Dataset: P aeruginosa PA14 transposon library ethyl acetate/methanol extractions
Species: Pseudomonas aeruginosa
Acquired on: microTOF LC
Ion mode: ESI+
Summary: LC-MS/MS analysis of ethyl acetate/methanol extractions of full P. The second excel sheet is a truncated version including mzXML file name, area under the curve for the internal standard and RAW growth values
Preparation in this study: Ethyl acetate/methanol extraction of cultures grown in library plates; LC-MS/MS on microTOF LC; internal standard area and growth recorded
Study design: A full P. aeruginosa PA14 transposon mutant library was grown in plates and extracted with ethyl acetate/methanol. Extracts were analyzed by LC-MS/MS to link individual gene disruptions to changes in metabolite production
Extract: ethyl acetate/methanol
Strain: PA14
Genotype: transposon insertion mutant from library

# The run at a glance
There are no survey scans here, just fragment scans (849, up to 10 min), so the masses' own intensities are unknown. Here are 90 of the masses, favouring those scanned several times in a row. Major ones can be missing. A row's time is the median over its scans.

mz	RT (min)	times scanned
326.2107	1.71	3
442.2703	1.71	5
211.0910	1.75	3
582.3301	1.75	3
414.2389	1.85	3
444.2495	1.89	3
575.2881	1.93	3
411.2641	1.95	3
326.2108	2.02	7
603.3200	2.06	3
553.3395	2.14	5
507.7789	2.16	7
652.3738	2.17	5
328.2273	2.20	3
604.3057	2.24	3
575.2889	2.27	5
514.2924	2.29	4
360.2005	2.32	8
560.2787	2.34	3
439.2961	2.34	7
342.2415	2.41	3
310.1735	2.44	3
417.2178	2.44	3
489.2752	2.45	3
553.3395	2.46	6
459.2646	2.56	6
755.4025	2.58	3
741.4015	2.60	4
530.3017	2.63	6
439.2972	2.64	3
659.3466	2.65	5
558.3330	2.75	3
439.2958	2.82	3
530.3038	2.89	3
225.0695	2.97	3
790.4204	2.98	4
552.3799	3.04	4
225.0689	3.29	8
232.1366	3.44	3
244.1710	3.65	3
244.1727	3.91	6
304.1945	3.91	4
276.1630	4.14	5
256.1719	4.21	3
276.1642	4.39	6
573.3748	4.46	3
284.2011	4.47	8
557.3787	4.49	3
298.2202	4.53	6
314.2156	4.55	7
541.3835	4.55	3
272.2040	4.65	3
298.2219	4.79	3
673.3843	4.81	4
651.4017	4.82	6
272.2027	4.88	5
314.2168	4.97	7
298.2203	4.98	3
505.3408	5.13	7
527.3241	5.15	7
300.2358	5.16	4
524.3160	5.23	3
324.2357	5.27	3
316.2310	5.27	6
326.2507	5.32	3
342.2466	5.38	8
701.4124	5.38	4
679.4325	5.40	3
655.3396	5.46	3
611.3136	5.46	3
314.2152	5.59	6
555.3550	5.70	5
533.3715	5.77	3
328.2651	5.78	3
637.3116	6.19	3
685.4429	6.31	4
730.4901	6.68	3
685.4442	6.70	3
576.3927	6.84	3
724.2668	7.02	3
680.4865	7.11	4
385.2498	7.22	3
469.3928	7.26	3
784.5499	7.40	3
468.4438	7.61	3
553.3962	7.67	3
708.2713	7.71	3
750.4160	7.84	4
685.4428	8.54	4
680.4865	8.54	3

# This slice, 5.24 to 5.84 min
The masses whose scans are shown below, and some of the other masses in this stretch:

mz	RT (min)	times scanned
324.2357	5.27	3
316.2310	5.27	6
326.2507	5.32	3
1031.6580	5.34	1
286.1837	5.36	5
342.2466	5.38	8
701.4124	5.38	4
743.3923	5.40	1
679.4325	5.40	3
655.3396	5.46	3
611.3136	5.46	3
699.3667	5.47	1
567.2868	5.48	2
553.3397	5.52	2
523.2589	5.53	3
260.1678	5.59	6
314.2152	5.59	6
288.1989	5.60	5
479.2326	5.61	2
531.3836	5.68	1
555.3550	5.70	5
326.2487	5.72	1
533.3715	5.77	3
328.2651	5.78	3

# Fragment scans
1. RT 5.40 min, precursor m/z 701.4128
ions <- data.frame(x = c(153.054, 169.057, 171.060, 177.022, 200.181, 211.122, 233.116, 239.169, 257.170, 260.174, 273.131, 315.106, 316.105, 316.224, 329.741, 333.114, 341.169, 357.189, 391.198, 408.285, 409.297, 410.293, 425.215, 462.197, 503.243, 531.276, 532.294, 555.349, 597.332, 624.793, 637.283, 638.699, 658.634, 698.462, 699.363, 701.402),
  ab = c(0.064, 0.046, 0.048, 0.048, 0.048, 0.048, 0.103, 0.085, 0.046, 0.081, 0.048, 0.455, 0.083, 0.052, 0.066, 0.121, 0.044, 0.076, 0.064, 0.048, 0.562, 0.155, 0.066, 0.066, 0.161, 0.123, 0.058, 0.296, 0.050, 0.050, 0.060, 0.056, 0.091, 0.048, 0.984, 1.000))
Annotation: Tentative composition C34H62NaO13+. A better scan would help confirm this.
Annotated peaks:
  257.170 = C12H26NaO4+
  409.297 = C24H41O5+
  425.215 = C20H34NaO8+
  555.349 = C28H52NaO9+
  701.402 = C34H62NaO13+ (precursor)

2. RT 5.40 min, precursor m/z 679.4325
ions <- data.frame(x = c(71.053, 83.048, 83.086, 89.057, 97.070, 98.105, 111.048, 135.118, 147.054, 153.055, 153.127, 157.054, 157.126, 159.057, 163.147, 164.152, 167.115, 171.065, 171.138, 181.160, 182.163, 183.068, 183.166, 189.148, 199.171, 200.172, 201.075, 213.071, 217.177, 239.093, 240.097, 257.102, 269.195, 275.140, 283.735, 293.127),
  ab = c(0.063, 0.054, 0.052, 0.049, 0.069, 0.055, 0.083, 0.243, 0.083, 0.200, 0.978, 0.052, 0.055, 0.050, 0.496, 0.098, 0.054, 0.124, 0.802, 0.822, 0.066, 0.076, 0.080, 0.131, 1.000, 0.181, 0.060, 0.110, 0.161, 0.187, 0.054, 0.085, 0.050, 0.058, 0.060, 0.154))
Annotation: Tentatively CCCCCCCCCC(CC(=O)OC(CCCCCCC)CC(=O)O)OC1OC(C)C(O)C(O)C1OC1OC(C)C(O)C(O)C1O or a related isomer (C34H62O13, [M+H]+). Likely class: Fatty Acyls.
Annotated peaks:
  83.048 = C5H7O+
  83.086 = C6H11+
  135.118 = C10H15+
  153.055 = C8H9O3+
  153.127 = C10H17O+
  163.147 = C12H19+
  171.065 = C8H11O4+
  171.138 = C10H19O2+
  181.160 = C12H21O+
  189.148 = C10H21O3+
  199.171 = C12H23O2+
  201.075 = C9H13O5+
  213.071 = C17H9+
  217.177 = C12H25O3+
  239.093 = C12H15O5+
  257.102 = C12H17O6+
  275.140 = C20H19O+
Possible structures for C34H62O13 [M+H]+ (probability):
  CCCCCCCCCC(CC(=O)OC(CCCCCCC)CC(=O)O)OC1OC(C)C(O)C(O)C1OC1OC(C)C(O)C(O)C1O: 0.17
  CCCCCCCCCC(CC(=O)O)OC(=O)CC(CCCCCCC)OC1OC(C)C(O)C(O)C1OC1OC(C)C(O)C(O)C1O: 0.14
  none of these: 0.69

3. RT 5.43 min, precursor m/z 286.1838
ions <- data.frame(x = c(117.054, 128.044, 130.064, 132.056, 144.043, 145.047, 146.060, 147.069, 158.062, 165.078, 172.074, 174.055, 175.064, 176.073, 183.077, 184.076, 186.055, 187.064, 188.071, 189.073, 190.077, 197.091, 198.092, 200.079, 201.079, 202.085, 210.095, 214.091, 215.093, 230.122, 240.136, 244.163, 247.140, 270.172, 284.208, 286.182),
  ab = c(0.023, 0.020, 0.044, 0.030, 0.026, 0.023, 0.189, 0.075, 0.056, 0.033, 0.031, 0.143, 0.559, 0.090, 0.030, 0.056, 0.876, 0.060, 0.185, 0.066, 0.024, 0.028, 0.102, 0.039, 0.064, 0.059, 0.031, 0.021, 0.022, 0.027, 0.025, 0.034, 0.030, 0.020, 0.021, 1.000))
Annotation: Reads as calcium adduct ion (CaC15H29NNa+).

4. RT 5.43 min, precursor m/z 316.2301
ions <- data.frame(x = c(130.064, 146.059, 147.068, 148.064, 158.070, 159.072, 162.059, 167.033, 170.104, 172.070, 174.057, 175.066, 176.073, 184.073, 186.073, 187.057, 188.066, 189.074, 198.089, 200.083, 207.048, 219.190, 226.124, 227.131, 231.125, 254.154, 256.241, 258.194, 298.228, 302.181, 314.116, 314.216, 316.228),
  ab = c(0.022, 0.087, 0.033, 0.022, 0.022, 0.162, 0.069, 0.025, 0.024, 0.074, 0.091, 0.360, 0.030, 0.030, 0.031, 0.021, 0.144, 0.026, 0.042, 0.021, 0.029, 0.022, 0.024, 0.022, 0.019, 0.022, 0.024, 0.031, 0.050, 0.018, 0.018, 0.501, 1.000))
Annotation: Tentative composition C20H30NO2+. A better scan would help confirm this. Some main peaks are unassigned, so the spectrum may be mixed.

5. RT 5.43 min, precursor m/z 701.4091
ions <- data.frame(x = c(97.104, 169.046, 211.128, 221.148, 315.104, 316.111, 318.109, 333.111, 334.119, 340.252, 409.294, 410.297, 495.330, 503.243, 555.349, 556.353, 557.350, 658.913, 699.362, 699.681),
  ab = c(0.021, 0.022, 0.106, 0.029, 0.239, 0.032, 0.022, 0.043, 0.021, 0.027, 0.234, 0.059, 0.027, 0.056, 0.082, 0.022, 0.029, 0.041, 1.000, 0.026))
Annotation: Elutes with scan 2, and together they fit one molecule, C34H62O13, as [M+H]+ there and [M+Na]+ here. The ion is then C34H62NaO13+.

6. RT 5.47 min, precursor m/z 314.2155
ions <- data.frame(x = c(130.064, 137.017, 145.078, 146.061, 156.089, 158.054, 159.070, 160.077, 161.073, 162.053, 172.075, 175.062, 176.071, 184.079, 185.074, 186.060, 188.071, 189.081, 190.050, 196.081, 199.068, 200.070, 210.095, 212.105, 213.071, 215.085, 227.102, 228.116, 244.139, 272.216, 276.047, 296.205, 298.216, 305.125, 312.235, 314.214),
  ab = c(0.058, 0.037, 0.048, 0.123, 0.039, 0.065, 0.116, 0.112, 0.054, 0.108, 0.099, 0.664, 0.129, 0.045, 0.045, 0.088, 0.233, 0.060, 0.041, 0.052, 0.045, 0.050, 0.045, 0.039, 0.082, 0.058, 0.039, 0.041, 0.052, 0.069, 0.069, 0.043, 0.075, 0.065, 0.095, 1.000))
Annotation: Tentative composition C20H28NO2+. A better scan would help confirm this.
Annotated peaks:
  130.064 = C9H8N+
  146.061 = C9H8NO+
  160.077 = C10H10NO+
  162.053 = C9H8NO2+
  172.075 = C11H10NO+
  176.071 = C10H10NO2+
  188.071 = C11H10NO2+
  200.070 = C12H10NO2+
  212.105 = C14H14NO+
  314.214 = C20H28NO2+ (precursor)
Possible structures for C20H27NO2 [M+H]+ (probability):
  1-hydroxy-2-[(Z)-undec-4-enyl]quinolin-4-one, CCCCCCC=CCCCc1cc(=O)c2ccccc2n1O: 0.10
  none of these: 0.90

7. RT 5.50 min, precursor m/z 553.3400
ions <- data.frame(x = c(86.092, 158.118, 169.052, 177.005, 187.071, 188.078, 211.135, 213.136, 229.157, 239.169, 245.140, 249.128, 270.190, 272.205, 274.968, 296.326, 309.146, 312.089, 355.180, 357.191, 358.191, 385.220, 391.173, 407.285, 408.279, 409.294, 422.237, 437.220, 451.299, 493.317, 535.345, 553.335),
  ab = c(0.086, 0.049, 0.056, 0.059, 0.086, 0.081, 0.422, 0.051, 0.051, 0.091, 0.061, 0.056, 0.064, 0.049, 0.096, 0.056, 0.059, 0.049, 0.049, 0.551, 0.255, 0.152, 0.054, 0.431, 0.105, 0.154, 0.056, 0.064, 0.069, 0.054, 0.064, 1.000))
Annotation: Likely formula C28H50O9 ([M+Na]+, ion C28H50NaO9+). Likely class: Fatty Acyls. A better scan would help confirm this.
Annotated peaks:
  177.005 = C5H5O7+
  187.071 = C10H12NaO2+
  211.135 = C12H19O3+
  245.140 = C12H21O5+
  249.128 = C18H17O+
  451.299 = C24H44NaO6+
  553.335 = C28H50NaO9+ (precursor)
Possible structures for C28H50O9 [M+Na]+ (probability):
  CCCCCCC=CCC(CC(=O)OC(CCCCCCC)CC(=O)O)OC1OC(C)C(O)C(O)C1O: 0.18
  CCCCCCCC=CC(CC(=O)O)OC(=O)CC(CCCCCCC)OC1OC(C)C(O)C(O)C1O (in silico): 0.06
  none of these: 0.76

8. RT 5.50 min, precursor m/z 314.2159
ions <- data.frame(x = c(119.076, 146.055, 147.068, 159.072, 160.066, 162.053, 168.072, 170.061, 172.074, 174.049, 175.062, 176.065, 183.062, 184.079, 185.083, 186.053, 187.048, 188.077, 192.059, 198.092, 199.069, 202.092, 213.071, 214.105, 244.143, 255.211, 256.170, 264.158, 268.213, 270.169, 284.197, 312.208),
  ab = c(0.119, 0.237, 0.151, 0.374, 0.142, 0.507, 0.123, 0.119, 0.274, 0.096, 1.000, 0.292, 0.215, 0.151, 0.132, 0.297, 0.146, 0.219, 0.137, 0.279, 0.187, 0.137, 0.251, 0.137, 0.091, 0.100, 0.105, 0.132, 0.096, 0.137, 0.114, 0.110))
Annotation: Tentative composition C20H28NO2+. A better scan would help confirm this.

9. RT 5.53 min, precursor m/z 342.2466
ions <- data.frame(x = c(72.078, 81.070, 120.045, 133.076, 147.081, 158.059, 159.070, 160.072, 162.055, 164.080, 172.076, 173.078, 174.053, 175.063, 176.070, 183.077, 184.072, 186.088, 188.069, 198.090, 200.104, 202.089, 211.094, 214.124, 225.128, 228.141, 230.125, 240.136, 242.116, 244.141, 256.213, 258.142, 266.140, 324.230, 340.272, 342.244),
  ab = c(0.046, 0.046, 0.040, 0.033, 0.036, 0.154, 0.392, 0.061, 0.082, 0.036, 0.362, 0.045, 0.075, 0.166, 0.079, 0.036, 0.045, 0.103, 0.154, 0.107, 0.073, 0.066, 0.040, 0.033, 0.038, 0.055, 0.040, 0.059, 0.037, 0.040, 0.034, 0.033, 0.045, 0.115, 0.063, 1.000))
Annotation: Tentative composition C22H32NO2+. A better scan would help confirm this.
Annotated peaks:
  81.070 = C6H9+
  120.045 = C7H6NO+
  147.081 = C10H11O+
  158.059 = C10H8NO+
  162.055 = C9H8NO2+
  172.076 = C11H10NO+
  174.053 = C10H8NO2+
  176.070 = C10H10NO2+
  188.069 = C11H10NO2+
  198.090 = C13H12NO+
  214.124 = C14H16NO+
  225.128 = C16H17O+
  228.141 = C15H18NO+
  240.136 = C16H18NO+
  242.116 = C15H16NO2+
  324.230 = C22H30NO+ loss of H2O
  342.244 = C22H32NO2+ (precursor)

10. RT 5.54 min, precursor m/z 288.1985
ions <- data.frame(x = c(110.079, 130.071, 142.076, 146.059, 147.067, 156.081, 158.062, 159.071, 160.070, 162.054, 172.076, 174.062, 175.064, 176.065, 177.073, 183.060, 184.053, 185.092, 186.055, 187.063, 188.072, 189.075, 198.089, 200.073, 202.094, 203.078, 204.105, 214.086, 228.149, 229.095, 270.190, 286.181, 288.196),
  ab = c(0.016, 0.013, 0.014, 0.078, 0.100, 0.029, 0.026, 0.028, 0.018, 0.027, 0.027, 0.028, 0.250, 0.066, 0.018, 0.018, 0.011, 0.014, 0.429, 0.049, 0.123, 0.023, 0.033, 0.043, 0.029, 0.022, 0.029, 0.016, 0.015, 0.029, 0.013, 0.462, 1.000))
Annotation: Reads as magnesium adduct ion (MgC14H29N2ONa+).

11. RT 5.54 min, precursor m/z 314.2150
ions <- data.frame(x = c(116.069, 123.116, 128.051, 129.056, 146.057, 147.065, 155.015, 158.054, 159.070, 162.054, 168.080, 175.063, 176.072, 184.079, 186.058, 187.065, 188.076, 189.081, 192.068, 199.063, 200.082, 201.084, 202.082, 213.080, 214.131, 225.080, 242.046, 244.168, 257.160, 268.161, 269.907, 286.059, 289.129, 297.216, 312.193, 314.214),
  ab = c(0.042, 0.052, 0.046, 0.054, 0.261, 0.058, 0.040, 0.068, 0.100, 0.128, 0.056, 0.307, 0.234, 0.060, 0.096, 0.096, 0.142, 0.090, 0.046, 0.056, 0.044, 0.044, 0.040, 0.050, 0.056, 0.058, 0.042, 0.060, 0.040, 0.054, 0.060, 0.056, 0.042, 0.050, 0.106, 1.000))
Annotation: Tentative composition C20H28NO2+. A better scan would help confirm this.

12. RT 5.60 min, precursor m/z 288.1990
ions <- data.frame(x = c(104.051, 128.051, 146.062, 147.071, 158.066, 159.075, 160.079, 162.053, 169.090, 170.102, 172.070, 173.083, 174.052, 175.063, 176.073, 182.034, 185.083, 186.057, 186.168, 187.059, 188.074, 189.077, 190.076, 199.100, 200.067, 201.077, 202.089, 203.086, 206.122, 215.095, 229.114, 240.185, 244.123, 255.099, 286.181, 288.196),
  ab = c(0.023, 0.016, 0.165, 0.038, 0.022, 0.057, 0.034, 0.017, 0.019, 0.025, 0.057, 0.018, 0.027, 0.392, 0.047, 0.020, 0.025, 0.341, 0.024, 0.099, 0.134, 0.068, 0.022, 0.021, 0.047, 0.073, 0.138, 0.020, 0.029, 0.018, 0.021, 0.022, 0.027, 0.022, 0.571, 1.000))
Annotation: Reads as calcium adduct ion (CaC17H30N+).

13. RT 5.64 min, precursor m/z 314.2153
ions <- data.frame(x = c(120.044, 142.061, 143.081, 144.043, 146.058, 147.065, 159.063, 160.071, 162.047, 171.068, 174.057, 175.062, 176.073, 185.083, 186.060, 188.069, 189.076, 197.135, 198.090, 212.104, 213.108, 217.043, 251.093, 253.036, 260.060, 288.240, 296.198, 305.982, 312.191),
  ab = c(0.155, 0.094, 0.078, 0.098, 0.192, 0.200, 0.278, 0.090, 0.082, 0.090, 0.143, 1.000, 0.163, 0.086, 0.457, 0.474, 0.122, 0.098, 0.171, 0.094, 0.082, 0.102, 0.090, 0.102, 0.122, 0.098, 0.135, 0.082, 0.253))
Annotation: Tentative composition C20H28NO2+. A better scan would help confirm this.
Annotated peaks:
  120.044 = C7H6NO+
  144.043 = C9H6NO+
  188.069 = C11H10NO2+
  198.090 = C13H12NO+
  296.198 = C20H26NO+ loss of H2O
Possible structures for C20H27NO2 [M+H]+ (probability):
  1-hydroxy-2-[(Z)-undec-4-enyl]quinolin-4-one, CCCCCCC=CCCCc1cc(=O)c2ccccc2n1O: 0.16
  1-methoxy-3-methyl-2-[(E)-non-2-enyl]quinolin-4-one, CCCCCCC=CCc1c(C)c(=O)c2ccccc2n1OC: 0.06
  none of these: 0.78

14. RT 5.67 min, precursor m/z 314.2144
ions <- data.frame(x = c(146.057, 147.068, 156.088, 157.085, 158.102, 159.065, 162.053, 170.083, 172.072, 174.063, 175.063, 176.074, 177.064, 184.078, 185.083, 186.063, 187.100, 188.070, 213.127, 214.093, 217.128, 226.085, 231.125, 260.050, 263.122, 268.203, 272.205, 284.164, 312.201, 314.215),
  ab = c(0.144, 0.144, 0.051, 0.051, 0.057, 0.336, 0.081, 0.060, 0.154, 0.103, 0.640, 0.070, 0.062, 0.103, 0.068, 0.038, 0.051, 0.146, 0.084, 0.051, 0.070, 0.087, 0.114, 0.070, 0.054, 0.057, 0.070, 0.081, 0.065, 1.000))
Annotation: Likely formula C20H27NO2 ([M+H]+, ion C20H28NO2+). Likely class: Quinolines and derivatives.
Annotated peaks:
  162.053 = C9H8NO2+
  188.070 = C11H10NO2+
  213.127 = C15H17O+
  284.164 = C18H22NO2+ loss of C2H6
  314.215 = C20H28NO2+ (precursor)
Possible structures for C20H27NO2 [M+H]+ (probability):
  1-hydroxy-2-[(Z)-undec-4-enyl]quinolin-4-one, CCCCCCC=CCCCc1cc(=O)c2ccccc2n1O: 0.38
  1-methoxy-3-methyl-2-[(E)-non-2-enyl]quinolin-4-one, CCCCCCC=CCc1c(C)c(=O)c2ccccc2n1OC: 0.05
  2-((Z)-undec-4'-enyl)-4-hydroxyquinoline N-oxide, CCCCCCC=CCCCc1cc(O)c2ccccc2[n+]1[O-]: 0.04
  none of these: 0.53

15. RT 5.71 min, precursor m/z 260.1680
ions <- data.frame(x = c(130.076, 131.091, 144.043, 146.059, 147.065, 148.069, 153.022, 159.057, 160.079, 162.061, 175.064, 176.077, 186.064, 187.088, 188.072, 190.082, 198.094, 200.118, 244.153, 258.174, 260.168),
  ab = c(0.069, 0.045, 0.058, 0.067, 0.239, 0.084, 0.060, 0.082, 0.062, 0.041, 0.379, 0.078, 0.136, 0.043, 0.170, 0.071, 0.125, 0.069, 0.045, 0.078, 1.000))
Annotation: Tentative composition C16H22NO2+. A better scan would help confirm this.

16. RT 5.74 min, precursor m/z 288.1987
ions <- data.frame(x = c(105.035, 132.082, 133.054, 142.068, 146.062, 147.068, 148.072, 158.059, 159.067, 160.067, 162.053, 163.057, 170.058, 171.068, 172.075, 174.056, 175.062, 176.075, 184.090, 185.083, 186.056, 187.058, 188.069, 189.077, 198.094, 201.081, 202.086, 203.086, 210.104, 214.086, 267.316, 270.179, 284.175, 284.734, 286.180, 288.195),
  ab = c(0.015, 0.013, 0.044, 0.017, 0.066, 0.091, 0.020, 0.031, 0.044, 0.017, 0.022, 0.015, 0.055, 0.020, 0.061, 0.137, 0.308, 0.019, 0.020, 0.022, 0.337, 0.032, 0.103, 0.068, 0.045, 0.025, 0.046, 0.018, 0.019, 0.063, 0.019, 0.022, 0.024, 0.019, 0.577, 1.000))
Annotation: Reads as calcium adduct ion (CaC17H30N+).

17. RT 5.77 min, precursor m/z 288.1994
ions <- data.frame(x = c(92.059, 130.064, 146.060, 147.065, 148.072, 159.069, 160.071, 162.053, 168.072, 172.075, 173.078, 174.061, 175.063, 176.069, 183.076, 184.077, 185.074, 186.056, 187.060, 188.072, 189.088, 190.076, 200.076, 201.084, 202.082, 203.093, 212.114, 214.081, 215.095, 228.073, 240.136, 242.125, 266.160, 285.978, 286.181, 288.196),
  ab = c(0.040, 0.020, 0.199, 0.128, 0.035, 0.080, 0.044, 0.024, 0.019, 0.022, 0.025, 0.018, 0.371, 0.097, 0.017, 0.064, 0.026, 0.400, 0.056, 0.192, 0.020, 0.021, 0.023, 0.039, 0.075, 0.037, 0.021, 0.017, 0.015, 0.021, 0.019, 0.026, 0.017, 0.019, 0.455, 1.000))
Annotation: The ion is C18H26NO2+.

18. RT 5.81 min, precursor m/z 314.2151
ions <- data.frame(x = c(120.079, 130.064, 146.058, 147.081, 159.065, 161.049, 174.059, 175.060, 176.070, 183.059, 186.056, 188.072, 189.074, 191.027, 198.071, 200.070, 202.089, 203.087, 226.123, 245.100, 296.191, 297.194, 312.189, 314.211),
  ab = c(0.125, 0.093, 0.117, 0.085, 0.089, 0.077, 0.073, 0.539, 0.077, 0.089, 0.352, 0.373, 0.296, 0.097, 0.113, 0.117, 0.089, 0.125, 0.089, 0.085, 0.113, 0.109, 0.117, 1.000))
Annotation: Tentative composition C20H28NO2+. A better scan would help confirm this.

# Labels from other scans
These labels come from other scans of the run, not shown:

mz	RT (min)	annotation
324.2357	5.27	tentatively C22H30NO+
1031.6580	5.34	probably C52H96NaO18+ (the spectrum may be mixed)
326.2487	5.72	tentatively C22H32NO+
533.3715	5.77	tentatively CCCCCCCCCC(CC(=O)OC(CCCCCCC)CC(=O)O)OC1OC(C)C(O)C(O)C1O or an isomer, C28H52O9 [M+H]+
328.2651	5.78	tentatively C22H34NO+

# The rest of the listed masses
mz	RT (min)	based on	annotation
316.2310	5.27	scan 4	tentatively C20H30NO2+ (the spectrum may be mixed)
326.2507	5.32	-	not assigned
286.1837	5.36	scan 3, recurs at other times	probably a calcium adduct ion (perhaps background, or a peak's tail)
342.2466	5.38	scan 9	tentatively C22H32NO2+
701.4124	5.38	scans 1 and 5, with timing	probably [M+Na]+ of the molecule that gives 679.4325 (C34H62O13)
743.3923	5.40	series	likely an ethoxylated polymer, one of a series 44.026 Da apart in neutral mass
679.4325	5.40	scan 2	tentatively CCCCCCCCCC(CC(=O)OC(CCCCCCC)CC(=O)O)OC1OC(C)C(O)C(O)C1OC1OC(C)C(O)C(O)C1O or an isomer, C34H62O13 [M+H]+
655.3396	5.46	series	likely an ethoxylated polymer, one of a series 44.026 Da apart in neutral mass
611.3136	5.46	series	likely an ethoxylated polymer, one of a series 44.026 Da apart in neutral mass
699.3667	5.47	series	likely an ethoxylated polymer, one of a series 44.026 Da apart in neutral mass
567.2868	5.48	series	likely an ethoxylated polymer, one of a series 44.026 Da apart in neutral mass
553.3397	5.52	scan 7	probably C28H50O9 [M+Na]+
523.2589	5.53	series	likely an ethoxylated polymer, one of a series 44.026 Da apart in neutral mass
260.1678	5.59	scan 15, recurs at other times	tentatively C16H22NO2+ (perhaps background, or a peak's tail)
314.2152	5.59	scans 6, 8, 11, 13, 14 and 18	probably C20H27NO2 [M+H]+
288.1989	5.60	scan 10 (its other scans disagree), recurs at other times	probably a magnesium adduct ion (perhaps background, or a peak's tail)
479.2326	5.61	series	likely an ethoxylated polymer, one of a series 44.026 Da apart in neutral mass
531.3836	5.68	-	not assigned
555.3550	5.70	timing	probably [M+Na]+ of the molecule that gives 533.3715 (C28H52O9)

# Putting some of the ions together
- At 5.40 min, 2 masses probably come from one molecule, tentatively CCCCCCCCCC(CC(=O)OC(CCCCCCC)CC(=O)O)OC1OC(C)C(O)C(O)C1OC1OC(C)C(O)C(O)C1O or an isomer (C34H62O13): 679.4325 [M+H]+ and 701.4124 [M+Na]+.
- At 5.77 min, 2 masses probably come from one molecule, tentatively CCCCCCCCCC(CC(=O)OC(CCCCCCC)CC(=O)O)OC1OC(C)C(O)C(O)C1O or an isomer (C28H52O9): 533.3715 [M+H]+ and 555.3550 [M+Na]+.